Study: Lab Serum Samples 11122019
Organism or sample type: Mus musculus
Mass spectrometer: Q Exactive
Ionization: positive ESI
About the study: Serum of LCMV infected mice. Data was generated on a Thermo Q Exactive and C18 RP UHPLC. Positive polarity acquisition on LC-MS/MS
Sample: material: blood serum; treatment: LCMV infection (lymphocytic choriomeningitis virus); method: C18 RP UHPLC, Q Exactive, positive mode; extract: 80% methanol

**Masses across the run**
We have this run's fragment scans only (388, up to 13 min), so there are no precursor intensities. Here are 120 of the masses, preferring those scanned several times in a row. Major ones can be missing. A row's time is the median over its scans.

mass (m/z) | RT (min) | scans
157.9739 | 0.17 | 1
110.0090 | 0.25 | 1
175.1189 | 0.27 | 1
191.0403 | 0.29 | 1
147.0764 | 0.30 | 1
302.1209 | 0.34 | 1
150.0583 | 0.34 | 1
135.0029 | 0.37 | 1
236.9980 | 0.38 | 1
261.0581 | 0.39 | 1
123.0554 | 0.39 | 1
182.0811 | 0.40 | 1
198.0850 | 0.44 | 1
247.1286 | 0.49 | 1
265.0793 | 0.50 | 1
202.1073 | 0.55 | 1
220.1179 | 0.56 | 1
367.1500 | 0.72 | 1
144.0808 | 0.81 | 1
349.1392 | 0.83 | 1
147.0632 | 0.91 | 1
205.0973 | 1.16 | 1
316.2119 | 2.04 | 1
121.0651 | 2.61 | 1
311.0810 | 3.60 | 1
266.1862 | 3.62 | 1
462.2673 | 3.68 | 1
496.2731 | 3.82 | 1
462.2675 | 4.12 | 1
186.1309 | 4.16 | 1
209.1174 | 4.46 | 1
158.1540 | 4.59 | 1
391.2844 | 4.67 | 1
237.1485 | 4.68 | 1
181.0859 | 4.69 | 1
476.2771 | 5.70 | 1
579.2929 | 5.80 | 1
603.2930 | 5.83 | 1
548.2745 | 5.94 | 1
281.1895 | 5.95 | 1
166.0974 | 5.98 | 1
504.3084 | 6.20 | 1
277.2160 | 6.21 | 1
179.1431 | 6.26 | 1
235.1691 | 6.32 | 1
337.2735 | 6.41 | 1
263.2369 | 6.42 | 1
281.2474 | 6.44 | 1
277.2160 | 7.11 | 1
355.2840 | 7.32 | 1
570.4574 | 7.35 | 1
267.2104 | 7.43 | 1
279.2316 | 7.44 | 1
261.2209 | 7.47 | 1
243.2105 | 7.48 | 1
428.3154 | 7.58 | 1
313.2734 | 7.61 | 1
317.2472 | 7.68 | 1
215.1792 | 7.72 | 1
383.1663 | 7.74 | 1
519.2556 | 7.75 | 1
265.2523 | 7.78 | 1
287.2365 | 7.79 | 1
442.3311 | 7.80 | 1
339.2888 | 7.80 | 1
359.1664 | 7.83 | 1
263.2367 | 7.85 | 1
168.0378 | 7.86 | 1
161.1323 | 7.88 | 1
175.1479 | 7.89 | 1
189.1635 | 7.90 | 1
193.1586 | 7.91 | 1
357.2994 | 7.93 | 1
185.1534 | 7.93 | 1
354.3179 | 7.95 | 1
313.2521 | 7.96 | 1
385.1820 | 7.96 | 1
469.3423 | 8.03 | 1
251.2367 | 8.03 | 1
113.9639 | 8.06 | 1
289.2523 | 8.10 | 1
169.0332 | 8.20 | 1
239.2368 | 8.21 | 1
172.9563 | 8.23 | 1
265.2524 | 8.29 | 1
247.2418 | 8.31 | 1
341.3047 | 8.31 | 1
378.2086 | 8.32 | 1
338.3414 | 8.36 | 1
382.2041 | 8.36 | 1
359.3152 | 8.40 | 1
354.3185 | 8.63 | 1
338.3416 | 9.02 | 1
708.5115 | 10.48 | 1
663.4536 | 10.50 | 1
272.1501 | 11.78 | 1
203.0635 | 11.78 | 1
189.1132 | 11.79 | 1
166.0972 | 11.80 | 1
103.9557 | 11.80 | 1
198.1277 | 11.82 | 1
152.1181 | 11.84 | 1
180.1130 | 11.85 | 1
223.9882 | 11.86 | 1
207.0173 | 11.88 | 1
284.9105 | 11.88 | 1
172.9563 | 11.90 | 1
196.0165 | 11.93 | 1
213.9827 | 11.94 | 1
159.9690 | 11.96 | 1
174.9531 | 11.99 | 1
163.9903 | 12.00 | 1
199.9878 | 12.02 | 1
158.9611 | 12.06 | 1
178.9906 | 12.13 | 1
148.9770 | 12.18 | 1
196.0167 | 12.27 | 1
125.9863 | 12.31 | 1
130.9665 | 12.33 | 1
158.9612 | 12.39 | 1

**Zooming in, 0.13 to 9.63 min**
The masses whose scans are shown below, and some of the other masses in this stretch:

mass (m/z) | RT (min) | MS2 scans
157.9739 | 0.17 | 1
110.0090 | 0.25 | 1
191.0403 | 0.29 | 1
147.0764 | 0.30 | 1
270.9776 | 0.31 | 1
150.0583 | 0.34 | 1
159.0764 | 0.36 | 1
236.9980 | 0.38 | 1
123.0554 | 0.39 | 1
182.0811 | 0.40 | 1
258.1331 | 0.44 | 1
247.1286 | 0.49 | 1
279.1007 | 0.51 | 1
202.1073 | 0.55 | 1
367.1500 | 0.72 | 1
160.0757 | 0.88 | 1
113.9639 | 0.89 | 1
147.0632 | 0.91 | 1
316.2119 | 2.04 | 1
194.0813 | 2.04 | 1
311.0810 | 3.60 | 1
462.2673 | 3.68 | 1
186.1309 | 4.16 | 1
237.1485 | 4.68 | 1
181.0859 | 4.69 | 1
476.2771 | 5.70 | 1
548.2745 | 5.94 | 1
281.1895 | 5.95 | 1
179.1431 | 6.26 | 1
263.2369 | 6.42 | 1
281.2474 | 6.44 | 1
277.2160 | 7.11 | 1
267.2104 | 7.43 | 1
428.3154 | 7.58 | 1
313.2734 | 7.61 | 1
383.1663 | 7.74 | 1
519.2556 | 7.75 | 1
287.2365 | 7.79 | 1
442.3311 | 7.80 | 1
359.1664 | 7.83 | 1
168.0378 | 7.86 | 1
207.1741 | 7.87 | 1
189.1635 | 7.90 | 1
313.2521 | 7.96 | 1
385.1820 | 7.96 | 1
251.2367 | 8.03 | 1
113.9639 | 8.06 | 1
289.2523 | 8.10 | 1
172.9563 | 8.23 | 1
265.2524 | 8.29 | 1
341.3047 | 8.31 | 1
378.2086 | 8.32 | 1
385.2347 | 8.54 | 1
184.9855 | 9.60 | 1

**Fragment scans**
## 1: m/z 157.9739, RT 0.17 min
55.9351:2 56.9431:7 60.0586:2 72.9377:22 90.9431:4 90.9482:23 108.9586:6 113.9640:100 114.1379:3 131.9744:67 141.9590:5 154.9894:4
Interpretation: Likely inorganic or metal-containing ion. Estimated probability 0.80.

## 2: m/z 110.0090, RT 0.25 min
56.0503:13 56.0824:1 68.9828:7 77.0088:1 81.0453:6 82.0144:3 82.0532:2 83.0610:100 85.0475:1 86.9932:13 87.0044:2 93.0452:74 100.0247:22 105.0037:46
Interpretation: Likely magnesium adduct ion: MgC3H4NO2+. A better scan would help confirm this. Estimated probability 0.79.

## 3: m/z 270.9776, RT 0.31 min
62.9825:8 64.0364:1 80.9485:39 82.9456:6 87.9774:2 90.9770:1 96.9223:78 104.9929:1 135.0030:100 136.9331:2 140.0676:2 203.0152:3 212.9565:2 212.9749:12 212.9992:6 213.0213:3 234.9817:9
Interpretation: Likely inorganic or metal-containing ion. A better scan would help confirm this. Estimated probability 0.78.

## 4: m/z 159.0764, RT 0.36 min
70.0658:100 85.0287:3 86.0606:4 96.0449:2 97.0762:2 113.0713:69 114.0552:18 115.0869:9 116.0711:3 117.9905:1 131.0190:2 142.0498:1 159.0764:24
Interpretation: Likely formula C6H10N2O3 ([M+H]+, ion C6H11N2O3+). Estimated probability 0.86. Class: Carboxylic acids and derivatives.
Candidates for C6H10N2O3 [M+H]+, with the chance of each:
  0.09 NC(CCCN=C=O)C(=O)O (in silico)
  0.07 2-oxo-1,3-diazepane-4-carboxylic acid, O=C1NCCCC(C(=O)O)N1
  0.84 none of these
Peak assignments:
  70.0658 = C4H8N+ (C2H3NO3 lost)
  86.0606 = C4H8NO+ (C2H3NO2 lost)
  113.0713 = C5H9N2O+ (CH2O2 lost)
  114.0552 = C5H8NO2+ (CH3NO lost)
  115.0869 = C5H11N2O+ (CO2 lost)
  159.0764 = C6H11N2O3+ precursor

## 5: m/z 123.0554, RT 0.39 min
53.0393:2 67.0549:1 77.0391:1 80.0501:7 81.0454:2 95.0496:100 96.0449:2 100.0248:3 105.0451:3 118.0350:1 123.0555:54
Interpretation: Composition C6H7N2O+; not identified further.

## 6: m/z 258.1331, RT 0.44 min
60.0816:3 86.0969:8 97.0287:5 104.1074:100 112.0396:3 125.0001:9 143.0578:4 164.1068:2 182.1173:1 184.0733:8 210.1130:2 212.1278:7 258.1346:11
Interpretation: Composition C12H20NO5+; not identified further. A better scan would help confirm this. Estimated probability 0.93.
Peak assignments:
  86.0969 = C5H12N+
  97.0287 = C5H5O2+
  104.1074 = C5H14NO+
  212.1278 = C11H18NO3+ (CH2O2 lost)
  258.1346 = C12H20NO5+ precursor

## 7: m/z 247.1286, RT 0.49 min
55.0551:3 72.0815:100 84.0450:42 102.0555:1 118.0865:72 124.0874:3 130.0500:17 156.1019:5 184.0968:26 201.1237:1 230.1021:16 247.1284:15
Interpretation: Likely gamma-glutamylvaline, CC(C)C(NC(=O)CCC(N)C(=O)O)C(=O)O (C10H18N2O5, [M+H]+). Estimated probability 0.71. Class: Carboxylic acids and derivatives.
Candidates for C10H18N2O5 [M+H]+, with the chance of each:
  0.71 gamma-glutamylvaline, CC(C)C(NC(=O)CCC(N)C(=O)O)C(=O)O
  0.04 2-amino-5-[[(1S)-1-carboxybutyl]amino]-5-oxopentanoic acid, CCCC(NC(=O)CCC(N)C(=O)O)C(=O)O
  0.25 none of these
Peak assignments:
  72.0815 = C4H10N+ valine immonium
  84.0450 = C4H6NO+
  118.0865 = C5H12NO2+ (*NC(C(=O)O)C(C)C)
  130.0500 = C5H8NO3+ (*C(=O)CCC(N)C(=O)O)
  156.1019 = C8H14NO2+ (C2H5NO3 lost)
  184.0968 = C9H14NO3+ (CH5NO2 lost)
  230.1021 = C10H16NO5+ (NH3 lost)
  247.1284 = C10H19N2O5+ precursor

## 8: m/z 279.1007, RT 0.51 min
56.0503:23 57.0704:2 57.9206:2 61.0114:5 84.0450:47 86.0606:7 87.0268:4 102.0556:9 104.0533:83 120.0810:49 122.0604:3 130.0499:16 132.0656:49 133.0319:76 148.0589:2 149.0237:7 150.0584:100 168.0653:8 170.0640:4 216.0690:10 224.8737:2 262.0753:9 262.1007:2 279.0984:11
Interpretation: Likely gamma-Glutamylmethionine, CSCCC(NC(=O)CCC(N)C(=O)O)C(=O)O (C10H18N2O5S, [M+H]+). Estimated probability 0.83.
Candidates for C10H18N2O5S [M+H]+, with the chance of each:
  0.83 gamma-Glutamylmethionine, CSCCC(NC(=O)CCC(N)C(=O)O)C(=O)O
  0.17 none of these
Peak assignments:
  56.0503 = C3H6N+
  61.0114 = C2H5S+
  84.0450 = C4H6NO+
  86.0606 = C4H8NO+
  87.0268 = C4H7S+
  102.0556 = C4H8NO2+ (*CCC(N)C(=O)O)
  104.0533 = C4H10NS+
  120.0810 = C8H10N+
  130.0499 = C5H8NO3+ (*C(=O)CCC(N)C(=O)O)
  132.0656 = C5H10NO3+ (*C(=O)CCC(N)C(=O)O)
  133.0319 = C5H9O2S+ (*C(CCSC)C(=O)O)
  149.0237 = C8H5O3+
  150.0584 = C5H12NO2S+ (*NC(CCSC)C(=O)O)
  168.0653 = C8H10NO3+
  170.0640 = C8H12NOS+
  216.0690 = C9H14NO3S+ (CH5NO2 lost)
  262.0753 = C10H16NO5S+ (NH3 lost)
  279.0984 = C10H19N2O5S+ precursor

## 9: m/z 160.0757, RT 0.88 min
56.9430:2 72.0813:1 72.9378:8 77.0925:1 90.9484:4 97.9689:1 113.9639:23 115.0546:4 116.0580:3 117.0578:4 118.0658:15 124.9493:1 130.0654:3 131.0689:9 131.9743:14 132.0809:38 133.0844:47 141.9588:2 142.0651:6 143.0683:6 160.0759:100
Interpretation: Likely Indole-3-acetaldehyde, O=CCc1c[nH]c2ccccc12 (C10H9NO, [M+H]+).

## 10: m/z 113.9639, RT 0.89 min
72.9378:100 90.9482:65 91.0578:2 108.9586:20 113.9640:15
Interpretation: Likely iron adduct ion: FeC2H4NO+. Estimated probability 0.97.

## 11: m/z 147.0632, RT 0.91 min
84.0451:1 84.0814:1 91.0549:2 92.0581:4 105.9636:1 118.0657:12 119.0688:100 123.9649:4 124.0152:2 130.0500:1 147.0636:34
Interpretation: Precursor loses CO to 119.0688.

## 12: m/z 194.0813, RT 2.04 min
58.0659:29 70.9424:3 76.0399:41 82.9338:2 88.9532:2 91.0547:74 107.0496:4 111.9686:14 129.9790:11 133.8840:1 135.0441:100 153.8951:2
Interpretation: Likely Phenylacetylglycine, O=C(O)CNC(=O)Cc1ccccc1 (C10H11NO3, [M+H]+). Estimated probability 0.89. Class: Carboxylic acids and derivatives.
Candidates for C10H11NO3 [M+H]+, with the chance of each:
  0.89 Phenylacetylglycine, O=C(O)CNC(=O)Cc1ccccc1
  0.11 none of these
Peak assignments:
  58.0659 = C3H8N+
  76.0399 = C2H6NO2+
  91.0547 = C7H7+ benzyl/tropylium
  107.0496 = C7H7O+ (C3H5NO2 lost)
  135.0441 = C8H7O2+ (C2H5NO lost)

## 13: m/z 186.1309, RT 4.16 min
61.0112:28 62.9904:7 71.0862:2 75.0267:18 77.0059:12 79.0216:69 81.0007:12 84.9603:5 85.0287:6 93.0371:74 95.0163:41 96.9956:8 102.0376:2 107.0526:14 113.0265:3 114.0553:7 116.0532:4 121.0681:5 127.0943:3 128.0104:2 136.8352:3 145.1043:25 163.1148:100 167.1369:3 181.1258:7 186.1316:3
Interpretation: Unknown.

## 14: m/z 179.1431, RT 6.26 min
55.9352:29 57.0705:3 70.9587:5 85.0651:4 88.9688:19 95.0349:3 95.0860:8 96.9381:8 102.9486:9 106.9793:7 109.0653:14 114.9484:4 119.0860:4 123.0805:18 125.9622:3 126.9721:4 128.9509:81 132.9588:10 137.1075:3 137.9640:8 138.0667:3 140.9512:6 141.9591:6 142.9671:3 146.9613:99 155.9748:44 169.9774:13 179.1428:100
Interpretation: Composition C12H19O+; not identified further. Much of the strong signal is not assigned to this ion.

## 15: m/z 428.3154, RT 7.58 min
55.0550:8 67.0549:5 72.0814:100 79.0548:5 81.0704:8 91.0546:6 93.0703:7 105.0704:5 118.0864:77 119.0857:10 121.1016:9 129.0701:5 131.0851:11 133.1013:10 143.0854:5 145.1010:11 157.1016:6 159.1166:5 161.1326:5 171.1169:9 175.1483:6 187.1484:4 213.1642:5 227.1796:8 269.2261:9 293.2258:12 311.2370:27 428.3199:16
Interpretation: A weak lead: FA 22:6 amide of valine, C27H41NO3, [M+H]+. Estimated probability 0.55.
Peak assignments:
  55.0550 = C4H7+
  67.0549 = C5H7+
  72.0814 = C4H10N+
  79.0548 = C6H7+
  81.0704 = C6H9+
  91.0546 = C7H7+
  93.0703 = C7H9+
  105.0704 = C8H9+
  118.0864 = C5H12NO2+
  119.0857 = C9H11+
  121.1016 = C9H13+
  129.0701 = C10H9+
  131.0851 = C10H11+
  133.1013 = C10H13+
  143.0854 = C11H11+
  145.1010 = C11H13+
  157.1016 = C12H13+
  159.1166 = C12H15+
  161.1326 = C12H17+
  171.1169 = C13H15+
  175.1483 = C13H19+
  187.1484 = C14H19+
  213.1642 = C16H21+
  227.1796 = C17H23+
  269.2261 = C20H29+
  311.2370 = C22H31O+
  428.3199 = C27H42NO3+ precursor

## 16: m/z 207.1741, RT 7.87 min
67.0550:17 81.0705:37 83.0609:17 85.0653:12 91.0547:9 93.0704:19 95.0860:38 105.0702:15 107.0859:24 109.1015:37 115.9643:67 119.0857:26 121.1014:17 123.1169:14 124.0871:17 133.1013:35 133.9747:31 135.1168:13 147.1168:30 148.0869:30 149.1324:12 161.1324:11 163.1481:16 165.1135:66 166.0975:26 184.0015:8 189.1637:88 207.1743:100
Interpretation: Likely formula C14H22O ([M+H]+, ion C14H23O+). Estimated probability 0.87.
Peak assignments:
  67.0550 = C5H7+
  81.0705 = C6H9+
  85.0653 = C5H9O+
  91.0547 = C7H7+
  93.0704 = C7H9+
  95.0860 = C7H11+
  105.0702 = C8H9+
  107.0859 = C8H11+
  109.1015 = C8H13+ (C6H10O lost)
  119.0857 = C9H11+ (C5H12O lost)
  121.1014 = C9H13+ (C5H10O lost)
  123.1169 = C9H15+ (C5H8O lost)
  133.1013 = C10H13+ (C4H10O lost)
  135.1168 = C10H15+ (C4H8O lost)
  147.1168 = C11H15+ (C3H8O lost)
  149.1324 = C11H17+ (C3H6O lost)
  161.1324 = C12H17+ (C2H6O lost)
  163.1481 = C12H19+ (C2H4O lost)
  189.1637 = C14H21+ (H2O lost)
  207.1743 = C14H23O+ precursor

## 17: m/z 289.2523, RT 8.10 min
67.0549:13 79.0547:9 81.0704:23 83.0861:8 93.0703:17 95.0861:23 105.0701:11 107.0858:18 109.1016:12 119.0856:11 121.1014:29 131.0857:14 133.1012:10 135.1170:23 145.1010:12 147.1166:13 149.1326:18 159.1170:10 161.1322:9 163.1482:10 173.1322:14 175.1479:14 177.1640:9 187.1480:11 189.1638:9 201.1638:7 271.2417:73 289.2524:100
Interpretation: Likely formula C20H34O2 ([M+H-H2O]+, ion C20H33O+). Estimated probability 0.84. Class: Fatty Acyls.
Peak assignments:
  67.0549 = C5H7+
  79.0547 = C6H7+
  81.0704 = C6H9+
  83.0861 = C6H11+
  93.0703 = C7H9+
  95.0861 = C7H11+
  105.0701 = C8H9+
  107.0858 = C8H11+
  109.1016 = C8H13+
  119.0856 = C9H11+
  121.1014 = C9H13+
  131.0857 = C10H11+
  133.1012 = C10H13+
  135.1170 = C10H15+
  145.1010 = C11H13+
  147.1166 = C11H15+
  149.1326 = C11H17+
  159.1170 = C12H15+
  161.1322 = C12H17+
  163.1482 = C12H19+
  173.1322 = C13H17+
  175.1479 = C13H19+
  177.1640 = C13H21+
  187.1480 = C14H19+
  189.1638 = C14H21+
  201.1638 = C15H21+ (C5H12O lost)
  271.2417 = C20H31+ (H2O lost)
  289.2524 = C20H33O+ precursor

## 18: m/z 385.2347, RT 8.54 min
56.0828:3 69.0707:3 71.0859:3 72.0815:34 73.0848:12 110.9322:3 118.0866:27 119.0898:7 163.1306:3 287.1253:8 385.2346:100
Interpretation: Best ion formula, uncertain: C22H34NaO4+.

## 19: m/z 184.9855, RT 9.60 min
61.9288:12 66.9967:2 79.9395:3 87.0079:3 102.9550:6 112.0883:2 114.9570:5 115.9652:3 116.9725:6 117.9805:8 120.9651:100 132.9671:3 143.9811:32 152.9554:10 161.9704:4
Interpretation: Likely inorganic or metal-containing ion. Estimated probability 0.80.

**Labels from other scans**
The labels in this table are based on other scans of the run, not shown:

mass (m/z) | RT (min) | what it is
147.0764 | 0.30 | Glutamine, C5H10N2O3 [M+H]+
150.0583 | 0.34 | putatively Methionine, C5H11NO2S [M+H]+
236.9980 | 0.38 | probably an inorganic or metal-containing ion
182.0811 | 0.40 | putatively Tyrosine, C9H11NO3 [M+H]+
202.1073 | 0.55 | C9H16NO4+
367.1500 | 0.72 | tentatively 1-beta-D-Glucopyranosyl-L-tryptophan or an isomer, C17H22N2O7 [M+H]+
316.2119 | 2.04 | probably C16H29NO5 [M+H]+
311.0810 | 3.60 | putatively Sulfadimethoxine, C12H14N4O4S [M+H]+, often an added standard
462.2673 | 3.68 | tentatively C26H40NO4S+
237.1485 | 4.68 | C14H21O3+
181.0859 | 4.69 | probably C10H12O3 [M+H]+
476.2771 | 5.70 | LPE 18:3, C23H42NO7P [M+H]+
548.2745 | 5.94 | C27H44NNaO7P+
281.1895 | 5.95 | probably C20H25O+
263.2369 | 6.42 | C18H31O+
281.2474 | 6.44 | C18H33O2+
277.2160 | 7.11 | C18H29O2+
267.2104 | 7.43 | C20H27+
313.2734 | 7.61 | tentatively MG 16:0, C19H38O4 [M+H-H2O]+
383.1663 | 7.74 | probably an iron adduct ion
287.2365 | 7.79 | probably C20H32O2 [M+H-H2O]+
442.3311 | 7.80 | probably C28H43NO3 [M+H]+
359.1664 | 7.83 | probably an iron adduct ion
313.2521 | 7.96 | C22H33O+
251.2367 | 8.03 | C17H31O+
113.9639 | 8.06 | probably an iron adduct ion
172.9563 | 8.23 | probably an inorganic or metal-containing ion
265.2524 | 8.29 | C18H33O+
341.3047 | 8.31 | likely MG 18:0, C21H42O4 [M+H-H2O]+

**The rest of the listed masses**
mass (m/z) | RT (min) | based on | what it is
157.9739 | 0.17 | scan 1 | probably an inorganic or metal-containing ion
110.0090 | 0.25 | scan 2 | probably a magnesium adduct ion
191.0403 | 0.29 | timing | probably [M+2Na-H]+ of the molecule that gives 147.0764 (Glutamine)
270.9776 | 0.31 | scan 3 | probably an inorganic or metal-containing ion
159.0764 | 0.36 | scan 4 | probably C6H10N2O3 [M+H]+
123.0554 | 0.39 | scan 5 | probably C6H7N2O+
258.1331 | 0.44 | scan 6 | probably C12H20NO5+
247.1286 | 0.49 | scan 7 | likely gamma-glutamylvaline, C10H18N2O5 [M+H]+
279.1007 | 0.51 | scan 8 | likely gamma-Glutamylmethionine, C10H18N2O5S [M+H]+
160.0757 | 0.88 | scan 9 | likely Indole-3-acetaldehyde, C10H9NO [M+H]+
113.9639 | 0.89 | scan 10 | probably an iron adduct ion
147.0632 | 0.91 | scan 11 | not assigned
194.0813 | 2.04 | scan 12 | likely Phenylacetylglycine, C10H11NO3 [M+H]+
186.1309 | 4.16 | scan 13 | not assigned
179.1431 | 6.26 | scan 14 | probably C12H19O+ (the spectrum may be mixed)
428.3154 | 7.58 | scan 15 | tentatively FA 22:6 amide of valine, C27H41NO3 [M+H]+
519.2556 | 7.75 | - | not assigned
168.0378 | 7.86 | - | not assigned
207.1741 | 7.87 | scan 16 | probably C14H22O [M+H]+
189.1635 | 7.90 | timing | probably [M+H-H2O]+ of the molecule that gives 207.1741 (C14H22O)
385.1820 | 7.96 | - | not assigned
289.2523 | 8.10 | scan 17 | probably C20H34O2 [M+H-H2O]+
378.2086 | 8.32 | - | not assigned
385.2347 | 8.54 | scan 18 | tentatively C22H34NaO4+
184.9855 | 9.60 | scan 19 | probably an inorganic or metal-containing ion

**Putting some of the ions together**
- At 0.30 min, 2 masses probably come from one molecule, Glutamine (C5H10N2O3): 147.0764 [M+H]+ and 191.0403 [M+2Na-H]+.
- At 7.87 min, 2 masses probably come from one molecule, C14H22O: 207.1741 [M+H]+ and 189.1635 [M+H-H2O]+.